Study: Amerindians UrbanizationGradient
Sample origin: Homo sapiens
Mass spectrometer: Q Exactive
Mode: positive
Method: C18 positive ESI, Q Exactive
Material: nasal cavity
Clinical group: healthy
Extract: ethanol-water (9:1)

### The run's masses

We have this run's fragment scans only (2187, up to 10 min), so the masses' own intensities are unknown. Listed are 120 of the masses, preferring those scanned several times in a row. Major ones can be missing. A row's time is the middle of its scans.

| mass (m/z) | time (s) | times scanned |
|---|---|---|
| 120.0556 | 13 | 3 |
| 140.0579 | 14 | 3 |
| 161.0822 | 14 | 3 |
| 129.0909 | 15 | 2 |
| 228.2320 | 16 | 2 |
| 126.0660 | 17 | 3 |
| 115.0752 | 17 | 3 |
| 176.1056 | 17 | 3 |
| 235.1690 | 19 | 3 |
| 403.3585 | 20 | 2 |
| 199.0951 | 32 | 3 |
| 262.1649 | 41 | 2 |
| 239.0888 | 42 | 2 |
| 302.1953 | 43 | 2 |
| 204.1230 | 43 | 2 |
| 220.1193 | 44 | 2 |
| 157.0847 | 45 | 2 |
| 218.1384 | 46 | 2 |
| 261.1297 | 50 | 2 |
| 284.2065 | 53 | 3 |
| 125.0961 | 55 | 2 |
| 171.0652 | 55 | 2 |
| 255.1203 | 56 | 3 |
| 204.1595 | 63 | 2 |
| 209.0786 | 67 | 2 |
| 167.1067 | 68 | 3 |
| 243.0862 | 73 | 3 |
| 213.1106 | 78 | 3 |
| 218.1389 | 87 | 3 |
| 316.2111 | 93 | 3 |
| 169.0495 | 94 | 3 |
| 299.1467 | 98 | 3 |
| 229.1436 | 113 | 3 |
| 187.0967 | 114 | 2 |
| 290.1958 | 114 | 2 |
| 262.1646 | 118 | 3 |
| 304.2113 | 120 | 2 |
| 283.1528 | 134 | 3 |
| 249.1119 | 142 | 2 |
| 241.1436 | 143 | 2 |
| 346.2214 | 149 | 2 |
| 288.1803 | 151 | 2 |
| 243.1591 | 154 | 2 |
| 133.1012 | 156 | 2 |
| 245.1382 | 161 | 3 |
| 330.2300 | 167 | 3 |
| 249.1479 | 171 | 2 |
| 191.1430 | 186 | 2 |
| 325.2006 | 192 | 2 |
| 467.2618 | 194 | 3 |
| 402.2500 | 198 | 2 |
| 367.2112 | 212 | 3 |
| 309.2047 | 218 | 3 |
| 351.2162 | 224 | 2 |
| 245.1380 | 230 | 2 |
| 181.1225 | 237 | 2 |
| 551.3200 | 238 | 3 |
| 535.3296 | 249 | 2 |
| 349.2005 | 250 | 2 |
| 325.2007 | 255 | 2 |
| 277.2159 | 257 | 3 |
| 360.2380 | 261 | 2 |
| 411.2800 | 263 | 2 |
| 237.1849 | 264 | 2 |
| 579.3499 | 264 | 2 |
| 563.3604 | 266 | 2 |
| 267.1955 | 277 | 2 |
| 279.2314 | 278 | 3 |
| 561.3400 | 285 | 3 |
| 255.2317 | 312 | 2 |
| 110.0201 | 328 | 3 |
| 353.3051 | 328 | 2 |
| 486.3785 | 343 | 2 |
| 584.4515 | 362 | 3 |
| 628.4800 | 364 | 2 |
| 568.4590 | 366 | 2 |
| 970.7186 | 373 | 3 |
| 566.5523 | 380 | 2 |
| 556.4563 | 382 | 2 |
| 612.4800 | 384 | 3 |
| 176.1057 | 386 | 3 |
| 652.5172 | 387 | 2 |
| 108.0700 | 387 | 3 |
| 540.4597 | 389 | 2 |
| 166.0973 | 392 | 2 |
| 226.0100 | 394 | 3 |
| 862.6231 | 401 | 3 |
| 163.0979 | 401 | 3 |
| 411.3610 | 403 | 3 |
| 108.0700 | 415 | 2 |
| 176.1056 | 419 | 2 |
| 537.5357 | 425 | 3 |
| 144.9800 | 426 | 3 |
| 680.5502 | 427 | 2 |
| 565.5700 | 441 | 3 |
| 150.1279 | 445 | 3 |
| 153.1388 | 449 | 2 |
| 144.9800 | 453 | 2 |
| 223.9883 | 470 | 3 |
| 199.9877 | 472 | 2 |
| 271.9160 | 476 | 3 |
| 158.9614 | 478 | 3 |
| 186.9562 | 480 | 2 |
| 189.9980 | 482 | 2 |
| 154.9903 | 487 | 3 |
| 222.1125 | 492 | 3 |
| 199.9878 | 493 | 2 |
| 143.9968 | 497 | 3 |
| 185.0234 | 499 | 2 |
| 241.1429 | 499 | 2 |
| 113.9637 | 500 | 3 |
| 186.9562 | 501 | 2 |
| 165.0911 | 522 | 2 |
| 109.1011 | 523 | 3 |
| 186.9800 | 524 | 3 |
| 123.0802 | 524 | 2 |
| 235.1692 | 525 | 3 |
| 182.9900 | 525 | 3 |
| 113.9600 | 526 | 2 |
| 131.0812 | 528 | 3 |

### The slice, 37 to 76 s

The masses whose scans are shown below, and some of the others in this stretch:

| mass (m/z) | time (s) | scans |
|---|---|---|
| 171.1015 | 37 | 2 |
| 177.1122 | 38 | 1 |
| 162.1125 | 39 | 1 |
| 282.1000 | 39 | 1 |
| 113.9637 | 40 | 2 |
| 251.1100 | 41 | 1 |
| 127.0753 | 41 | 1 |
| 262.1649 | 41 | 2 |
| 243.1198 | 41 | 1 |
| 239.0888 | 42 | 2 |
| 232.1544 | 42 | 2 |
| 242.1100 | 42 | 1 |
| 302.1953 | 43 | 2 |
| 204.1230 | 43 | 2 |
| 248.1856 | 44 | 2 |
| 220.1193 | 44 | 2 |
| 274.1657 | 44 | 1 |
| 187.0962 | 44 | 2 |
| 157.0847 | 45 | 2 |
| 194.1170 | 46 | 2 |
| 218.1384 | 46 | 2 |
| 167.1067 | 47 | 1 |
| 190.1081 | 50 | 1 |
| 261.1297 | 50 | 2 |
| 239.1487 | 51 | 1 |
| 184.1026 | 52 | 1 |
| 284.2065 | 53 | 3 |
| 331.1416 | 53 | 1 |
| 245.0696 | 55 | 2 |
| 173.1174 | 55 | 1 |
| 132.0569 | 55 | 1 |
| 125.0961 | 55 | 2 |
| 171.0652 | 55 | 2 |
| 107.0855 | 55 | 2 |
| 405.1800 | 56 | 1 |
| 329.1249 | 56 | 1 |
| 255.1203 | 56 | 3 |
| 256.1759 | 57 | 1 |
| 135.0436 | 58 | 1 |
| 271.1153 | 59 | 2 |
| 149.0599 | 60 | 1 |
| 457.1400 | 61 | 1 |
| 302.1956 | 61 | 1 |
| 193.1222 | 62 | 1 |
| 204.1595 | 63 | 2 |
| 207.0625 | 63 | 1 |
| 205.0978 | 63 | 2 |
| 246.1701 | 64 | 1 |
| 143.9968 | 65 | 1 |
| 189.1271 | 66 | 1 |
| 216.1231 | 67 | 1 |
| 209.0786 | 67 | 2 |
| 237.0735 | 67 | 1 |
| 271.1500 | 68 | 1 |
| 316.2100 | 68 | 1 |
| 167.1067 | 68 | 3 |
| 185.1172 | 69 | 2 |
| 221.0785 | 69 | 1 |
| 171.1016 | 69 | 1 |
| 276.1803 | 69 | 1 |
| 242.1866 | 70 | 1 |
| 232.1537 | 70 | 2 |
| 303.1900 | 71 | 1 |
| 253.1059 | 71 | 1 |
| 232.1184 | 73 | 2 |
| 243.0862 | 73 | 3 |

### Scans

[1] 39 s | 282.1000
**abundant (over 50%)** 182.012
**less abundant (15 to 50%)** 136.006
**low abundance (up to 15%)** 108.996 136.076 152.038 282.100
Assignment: Ranked ion formulas (unconfirmed): C10H20NO6S+ 0.52. The first would be C10H19NO6S as [M+H]+.

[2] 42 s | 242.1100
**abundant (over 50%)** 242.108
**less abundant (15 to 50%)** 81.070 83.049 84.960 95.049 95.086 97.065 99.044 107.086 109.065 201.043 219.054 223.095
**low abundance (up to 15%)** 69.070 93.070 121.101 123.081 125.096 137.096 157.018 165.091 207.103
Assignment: Low-mass fragments fit 83.049 C5H7O+.

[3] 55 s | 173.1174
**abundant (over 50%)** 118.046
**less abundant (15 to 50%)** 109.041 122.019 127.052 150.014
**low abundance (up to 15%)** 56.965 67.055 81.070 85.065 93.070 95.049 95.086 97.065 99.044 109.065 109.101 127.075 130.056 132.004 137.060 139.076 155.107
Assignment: Neutral losses: H2O to 155.107, C2H6O to 127.075. Likely formula C9H16O3 ([M+H]+, ion C9H17O3+). Some main peaks are unassigned, so the spectrum may be mixed.

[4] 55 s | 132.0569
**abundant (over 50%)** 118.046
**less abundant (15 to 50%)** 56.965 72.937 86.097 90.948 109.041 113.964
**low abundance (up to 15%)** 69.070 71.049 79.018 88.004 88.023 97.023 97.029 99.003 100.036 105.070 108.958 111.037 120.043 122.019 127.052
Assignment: Low-mass fragments fit 69.070 C5H9+.

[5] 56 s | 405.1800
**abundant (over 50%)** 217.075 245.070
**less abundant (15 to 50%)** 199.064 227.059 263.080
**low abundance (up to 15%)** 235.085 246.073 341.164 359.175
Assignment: Ranked ion formulas (unconfirmed): C16H29N4O6S+ 0.21.

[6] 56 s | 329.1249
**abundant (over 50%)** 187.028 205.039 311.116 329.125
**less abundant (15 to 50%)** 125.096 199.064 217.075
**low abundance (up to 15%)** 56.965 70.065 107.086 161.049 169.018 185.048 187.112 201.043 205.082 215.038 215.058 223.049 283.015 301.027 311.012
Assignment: Neutral losses: H2O to 311.116. Low-mass fragments fit 107.086 C8H11+, 70.065 C4H8N+.

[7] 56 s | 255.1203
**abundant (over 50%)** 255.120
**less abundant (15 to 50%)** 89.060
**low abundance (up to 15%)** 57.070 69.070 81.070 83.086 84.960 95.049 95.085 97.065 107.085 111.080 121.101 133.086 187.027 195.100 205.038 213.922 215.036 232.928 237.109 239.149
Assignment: Neutral losses: H2O to 237.109, C2H4O2 to 195.100. Likely formula C11H20O5 ([M+Na]+, ion C11H20NaO5+).

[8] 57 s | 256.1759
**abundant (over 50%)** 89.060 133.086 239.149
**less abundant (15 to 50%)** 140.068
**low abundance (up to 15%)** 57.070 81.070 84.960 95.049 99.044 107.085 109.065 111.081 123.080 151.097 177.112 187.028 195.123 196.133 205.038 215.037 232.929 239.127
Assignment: Neutral losses: NH3 to 239.149. Likely pentaethylene glycol, OCCOCCOCCOCCOCCO (C10H22O6, [M+NH4]+).
Structure candidates for C10H22O6 [M+NH4]+, most likely first:
79% pentaethylene glycol, OCCOCCOCCOCCOCCO
21% none of these

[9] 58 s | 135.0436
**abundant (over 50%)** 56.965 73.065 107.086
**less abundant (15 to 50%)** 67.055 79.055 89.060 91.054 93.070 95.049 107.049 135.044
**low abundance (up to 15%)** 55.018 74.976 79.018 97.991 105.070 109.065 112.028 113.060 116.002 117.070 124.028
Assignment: Neutral losses: CO to 107.049, CO2 to 91.054. Tentative composition C8H7O2+. Some main peaks are unassigned, so the spectrum may be mixed.

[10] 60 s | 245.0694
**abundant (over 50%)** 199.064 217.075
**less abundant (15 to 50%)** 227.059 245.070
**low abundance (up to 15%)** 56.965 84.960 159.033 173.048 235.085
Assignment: Reads as metal adduct ion.

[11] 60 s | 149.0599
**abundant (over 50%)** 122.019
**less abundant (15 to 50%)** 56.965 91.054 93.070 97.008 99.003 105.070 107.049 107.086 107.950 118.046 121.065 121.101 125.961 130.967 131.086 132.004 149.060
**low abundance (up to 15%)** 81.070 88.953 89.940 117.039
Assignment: Neutral losses: CO to 121.065, C2H2O to 107.049, CO2 to 105.070. Tentative composition C9H9O2+. This scan alone may not settle the call. Some main peaks are unassigned, so the spectrum may be mixed.

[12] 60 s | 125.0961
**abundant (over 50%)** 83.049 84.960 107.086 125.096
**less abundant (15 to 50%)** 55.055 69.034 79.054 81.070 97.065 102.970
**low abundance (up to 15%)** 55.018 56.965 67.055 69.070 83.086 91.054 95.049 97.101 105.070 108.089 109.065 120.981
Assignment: Neutral losses: H2O to 107.086, C3H6 to 83.049, C2H6O to 79.054, C4H8 to 69.034. Likely formula C8H12O ([M+H]+, ion C8H13O+).
Structure candidates for C8H12O [M+H]+, most likely first:
4% 3,5-Dimethyl-2-cyclohexen-1-one, CC1=CC(=O)CC(C)C1
4% 3,4-dimethylcyclohex-2-en-1-one, CC1=CC(=O)CCC1C
4% 2,5-dimethylcyclohex-2-en-1-one, CC1=CCC(C)CC1=O
88% none of these

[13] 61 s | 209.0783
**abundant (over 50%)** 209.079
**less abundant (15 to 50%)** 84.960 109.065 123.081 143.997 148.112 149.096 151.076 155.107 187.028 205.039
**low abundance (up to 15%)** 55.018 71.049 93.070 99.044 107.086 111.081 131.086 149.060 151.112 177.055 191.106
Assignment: Low-mass fragments fit 107.086 C8H11+, 93.070 C7H9+, 71.049 C4H7O+, 55.018 C3H3O+.

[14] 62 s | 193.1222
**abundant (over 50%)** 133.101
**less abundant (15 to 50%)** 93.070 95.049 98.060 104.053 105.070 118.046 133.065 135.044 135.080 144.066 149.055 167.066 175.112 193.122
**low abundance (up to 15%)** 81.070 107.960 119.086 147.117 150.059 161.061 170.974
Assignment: Neutral losses: H2O to 175.112, CH2O2 to 147.117. Likely formula C12H16O2 ([M+H]+, ion C12H17O2+).

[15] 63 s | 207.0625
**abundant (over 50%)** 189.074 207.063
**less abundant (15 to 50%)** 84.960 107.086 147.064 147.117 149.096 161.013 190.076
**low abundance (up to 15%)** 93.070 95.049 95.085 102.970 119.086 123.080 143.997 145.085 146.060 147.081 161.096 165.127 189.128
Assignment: Ion formula C9H12NaO4+; adduct and structure open. This ion alone may not settle the call. Some main peaks are unassigned, so the spectrum may be mixed.

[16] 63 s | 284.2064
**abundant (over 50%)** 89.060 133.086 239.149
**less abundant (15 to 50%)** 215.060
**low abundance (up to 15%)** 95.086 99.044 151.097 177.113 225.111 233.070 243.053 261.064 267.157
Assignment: Neutral losses: C2H7N to 239.149. Likely formula C12H26O6 ([M+NH4]+, ion C12H30NO6+).
Structure candidates for C12H26O6 [M+NH4]+, most likely first:
30% 3,6,9,12,15-Pentaoxaheptadecan-1-ol, CCOCCOCCOCCOCCOCCO
70% none of these

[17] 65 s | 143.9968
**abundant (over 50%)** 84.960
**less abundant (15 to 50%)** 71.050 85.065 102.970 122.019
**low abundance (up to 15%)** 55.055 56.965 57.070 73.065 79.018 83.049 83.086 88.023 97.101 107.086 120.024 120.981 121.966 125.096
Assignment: Likely calcium adduct ion: CaC3H6NO3+.

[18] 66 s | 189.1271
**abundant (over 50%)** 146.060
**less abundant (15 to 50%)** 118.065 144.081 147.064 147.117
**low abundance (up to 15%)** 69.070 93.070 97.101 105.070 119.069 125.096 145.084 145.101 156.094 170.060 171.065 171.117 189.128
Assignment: Neutral losses: H2O to 171.117, C2H2O to 147.117. Ion formula C13H17O+; adduct and structure open. This scan alone may not settle the call. Some main peaks are unassigned, so the spectrum may be mixed.

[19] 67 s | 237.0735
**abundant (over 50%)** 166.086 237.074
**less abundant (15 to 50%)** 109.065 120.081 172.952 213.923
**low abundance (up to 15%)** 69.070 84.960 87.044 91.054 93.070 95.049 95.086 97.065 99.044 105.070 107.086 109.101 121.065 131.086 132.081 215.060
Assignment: Low-mass fragments fit 132.081 C9H10N+, 109.101 C8H13+, 95.086 C7H11+, 93.070 C7H9+, 69.070 C5H9+.

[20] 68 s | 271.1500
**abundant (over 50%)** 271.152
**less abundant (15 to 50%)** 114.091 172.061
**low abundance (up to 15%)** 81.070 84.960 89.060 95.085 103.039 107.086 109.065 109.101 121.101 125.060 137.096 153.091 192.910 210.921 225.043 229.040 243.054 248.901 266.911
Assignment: Tentative composition C12H24NaO5+. This scan alone may not settle the call.

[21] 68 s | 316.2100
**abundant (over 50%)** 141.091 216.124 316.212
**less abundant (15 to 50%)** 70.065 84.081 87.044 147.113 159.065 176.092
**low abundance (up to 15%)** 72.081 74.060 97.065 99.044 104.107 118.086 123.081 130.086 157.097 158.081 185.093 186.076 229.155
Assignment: Likely formula C16H29NO5 ([M+H]+, ion C16H30NO5+).

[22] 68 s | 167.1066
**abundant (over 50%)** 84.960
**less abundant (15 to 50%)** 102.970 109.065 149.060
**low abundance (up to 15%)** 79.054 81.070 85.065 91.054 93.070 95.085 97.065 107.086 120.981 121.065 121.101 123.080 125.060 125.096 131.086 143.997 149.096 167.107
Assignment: Neutral losses: C2H4O2 to 107.086. Likely formula C10H14O2 ([M+H]+, ion C10H15O2+). Some main peaks are unassigned, so the spectrum may be mixed.

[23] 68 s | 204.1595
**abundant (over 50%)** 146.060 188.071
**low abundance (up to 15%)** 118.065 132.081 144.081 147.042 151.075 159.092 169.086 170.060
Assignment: Ion formula C10H22NO3+; adduct and structure open. This scan alone may not settle the call. Some main peaks are unassigned, so the spectrum may be mixed.

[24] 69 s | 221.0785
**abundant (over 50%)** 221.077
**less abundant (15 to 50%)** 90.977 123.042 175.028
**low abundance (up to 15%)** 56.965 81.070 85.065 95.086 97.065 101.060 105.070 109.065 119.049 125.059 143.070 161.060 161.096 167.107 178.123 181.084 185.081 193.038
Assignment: Likely formula C10H14O4 ([M+Na]+, ion C10H14NaO4+). This ion alone may not settle the call.

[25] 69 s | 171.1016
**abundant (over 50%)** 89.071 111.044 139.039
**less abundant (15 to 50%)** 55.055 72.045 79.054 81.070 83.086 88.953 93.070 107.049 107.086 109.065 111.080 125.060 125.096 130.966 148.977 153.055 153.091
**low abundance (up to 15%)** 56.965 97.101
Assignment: Neutral losses: H2O to 153.091, C2H6O to 125.060, C2H4O2 to 111.080, CH2O2 + H2O to 107.086. Likely formula C9H14O3 ([M+H]+, ion C9H15O3+).
Structure candidates for C9H14O3 [M+H]+, most likely first:
13% 4-hydroxybut-2-enyl 2-methylbut-2-enoate, CC=C(C)C(=O)OCC=CCO
87% none of these

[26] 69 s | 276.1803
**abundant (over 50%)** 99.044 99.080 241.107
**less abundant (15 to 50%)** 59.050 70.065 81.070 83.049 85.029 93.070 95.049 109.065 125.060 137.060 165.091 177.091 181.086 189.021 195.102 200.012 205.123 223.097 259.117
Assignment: Ion formula C13H26NO5+; adduct and structure open. This scan alone may not settle the call.

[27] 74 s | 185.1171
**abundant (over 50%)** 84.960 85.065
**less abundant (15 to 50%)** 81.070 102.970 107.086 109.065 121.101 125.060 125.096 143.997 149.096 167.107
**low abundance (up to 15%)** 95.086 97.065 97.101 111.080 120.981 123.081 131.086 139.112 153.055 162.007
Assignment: Neutral losses: H2O to 167.107, CH2O2 to 139.112, 3 H2O to 131.086. Likely formula C10H16O3 ([M+H]+, ion C10H17O3+).

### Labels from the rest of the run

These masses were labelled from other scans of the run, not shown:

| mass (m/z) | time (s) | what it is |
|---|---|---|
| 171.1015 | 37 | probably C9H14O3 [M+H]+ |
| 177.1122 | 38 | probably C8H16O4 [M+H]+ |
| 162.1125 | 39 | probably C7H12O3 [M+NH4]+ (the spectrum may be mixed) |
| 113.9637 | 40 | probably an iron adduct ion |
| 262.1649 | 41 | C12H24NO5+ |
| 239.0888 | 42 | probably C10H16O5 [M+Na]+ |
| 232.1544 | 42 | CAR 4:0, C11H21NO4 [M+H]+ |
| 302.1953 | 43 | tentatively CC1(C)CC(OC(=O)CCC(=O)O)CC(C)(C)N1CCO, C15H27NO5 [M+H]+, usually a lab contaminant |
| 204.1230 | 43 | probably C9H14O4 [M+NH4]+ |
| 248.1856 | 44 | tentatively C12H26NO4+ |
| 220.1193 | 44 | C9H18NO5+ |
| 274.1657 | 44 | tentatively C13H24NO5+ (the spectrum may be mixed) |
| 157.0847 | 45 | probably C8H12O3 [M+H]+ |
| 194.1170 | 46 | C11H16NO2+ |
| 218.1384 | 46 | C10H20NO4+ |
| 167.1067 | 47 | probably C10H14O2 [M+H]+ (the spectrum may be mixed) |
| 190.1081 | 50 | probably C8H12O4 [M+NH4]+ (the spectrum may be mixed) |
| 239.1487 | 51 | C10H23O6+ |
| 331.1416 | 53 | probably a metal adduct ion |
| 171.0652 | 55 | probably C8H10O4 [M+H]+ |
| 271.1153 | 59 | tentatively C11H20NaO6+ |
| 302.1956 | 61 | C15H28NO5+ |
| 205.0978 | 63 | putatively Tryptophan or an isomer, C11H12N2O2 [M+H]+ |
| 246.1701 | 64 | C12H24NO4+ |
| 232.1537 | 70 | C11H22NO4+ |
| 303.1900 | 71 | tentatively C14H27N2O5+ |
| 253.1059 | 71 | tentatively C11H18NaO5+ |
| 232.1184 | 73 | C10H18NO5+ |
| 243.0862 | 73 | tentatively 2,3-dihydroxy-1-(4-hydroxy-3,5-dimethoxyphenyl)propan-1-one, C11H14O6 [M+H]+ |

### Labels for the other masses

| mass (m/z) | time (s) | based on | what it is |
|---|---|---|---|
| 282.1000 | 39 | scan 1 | no label |
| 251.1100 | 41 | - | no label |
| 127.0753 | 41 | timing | probably [M+H-H2O]+ of the molecule that gives 162.1125 (C7H12O3) |
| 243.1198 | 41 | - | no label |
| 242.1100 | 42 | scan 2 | no label |
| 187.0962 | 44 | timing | probably [M+H]+ of the molecule that gives 204.1230 (C9H14O4) |
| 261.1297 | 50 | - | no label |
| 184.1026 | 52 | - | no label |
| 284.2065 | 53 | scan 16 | probably C12H26O6 [M+NH4]+ |
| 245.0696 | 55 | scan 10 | probably a metal adduct ion |
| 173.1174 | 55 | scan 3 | probably C9H16O3 [M+H]+ (the spectrum may be mixed) |
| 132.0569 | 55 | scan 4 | no label |
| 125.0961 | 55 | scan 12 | probably C8H12O [M+H]+ |
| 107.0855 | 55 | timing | probably [M+H-H2O]+ of the molecule that gives 125.0961 (C8H12O) |
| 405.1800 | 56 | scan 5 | no label |
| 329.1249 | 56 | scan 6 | no label |
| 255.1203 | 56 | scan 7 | probably C11H20O5 [M+Na]+ |
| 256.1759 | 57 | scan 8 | likely pentaethylene glycol, C10H22O6 [M+NH4]+, usually a lab contaminant |
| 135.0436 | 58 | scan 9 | tentatively C8H7O2+ (the spectrum may be mixed) |
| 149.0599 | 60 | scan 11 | tentatively C9H9O2+ (the spectrum may be mixed) |
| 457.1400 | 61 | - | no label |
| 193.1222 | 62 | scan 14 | probably C12H16O2 [M+H]+ |
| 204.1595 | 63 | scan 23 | probably C10H22NO3+ (the spectrum may be mixed) |
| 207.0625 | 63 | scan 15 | probably C9H12NaO4+ (the spectrum may be mixed) |
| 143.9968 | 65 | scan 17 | probably a calcium adduct ion |
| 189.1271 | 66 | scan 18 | probably C13H17O+ (the spectrum may be mixed) |
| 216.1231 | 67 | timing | probably [M+NH4]+ of the molecule that gives 221.0785 (C10H14O4) |
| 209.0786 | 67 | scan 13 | no label |
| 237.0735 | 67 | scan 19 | no label |
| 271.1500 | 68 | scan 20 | tentatively C12H24NaO5+ |
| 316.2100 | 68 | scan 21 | probably C16H29NO5 [M+H]+ |
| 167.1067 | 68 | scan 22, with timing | probably [M+H-H2O]+ of the molecule that gives 185.1172 (C10H16O3) |
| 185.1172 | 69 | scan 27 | probably C10H16O3 [M+H]+ |
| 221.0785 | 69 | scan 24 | probably C10H14O4 [M+Na]+ |
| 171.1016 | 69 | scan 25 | probably C9H14O3 [M+H]+ |
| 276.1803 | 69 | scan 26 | probably C13H26NO5+ |
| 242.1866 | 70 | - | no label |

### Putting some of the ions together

- At 39 s, 2 masses probably come from one molecule, C7H12O3: 162.1125 [M+NH4]+ and 127.0753 [M+H-H2O]+.
- At 43 s, 2 masses probably come from one molecule, C9H14O4: 204.1230 [M+NH4]+ and 187.0962 [M+H]+.
- At 55 s, 2 masses probably come from one molecule, C8H12O: 125.0961 [M+H]+ and 107.0855 [M+H-H2O]+.
- At 69 s, 2 masses probably come from one molecule, C10H16O3: 185.1172 [M+H]+ and 167.1067 [M+H-H2O]+.
- At 69 s, 2 masses probably come from one molecule, C10H14O4: 221.0785 [M+Na]+ and 216.1231 [M+NH4]+.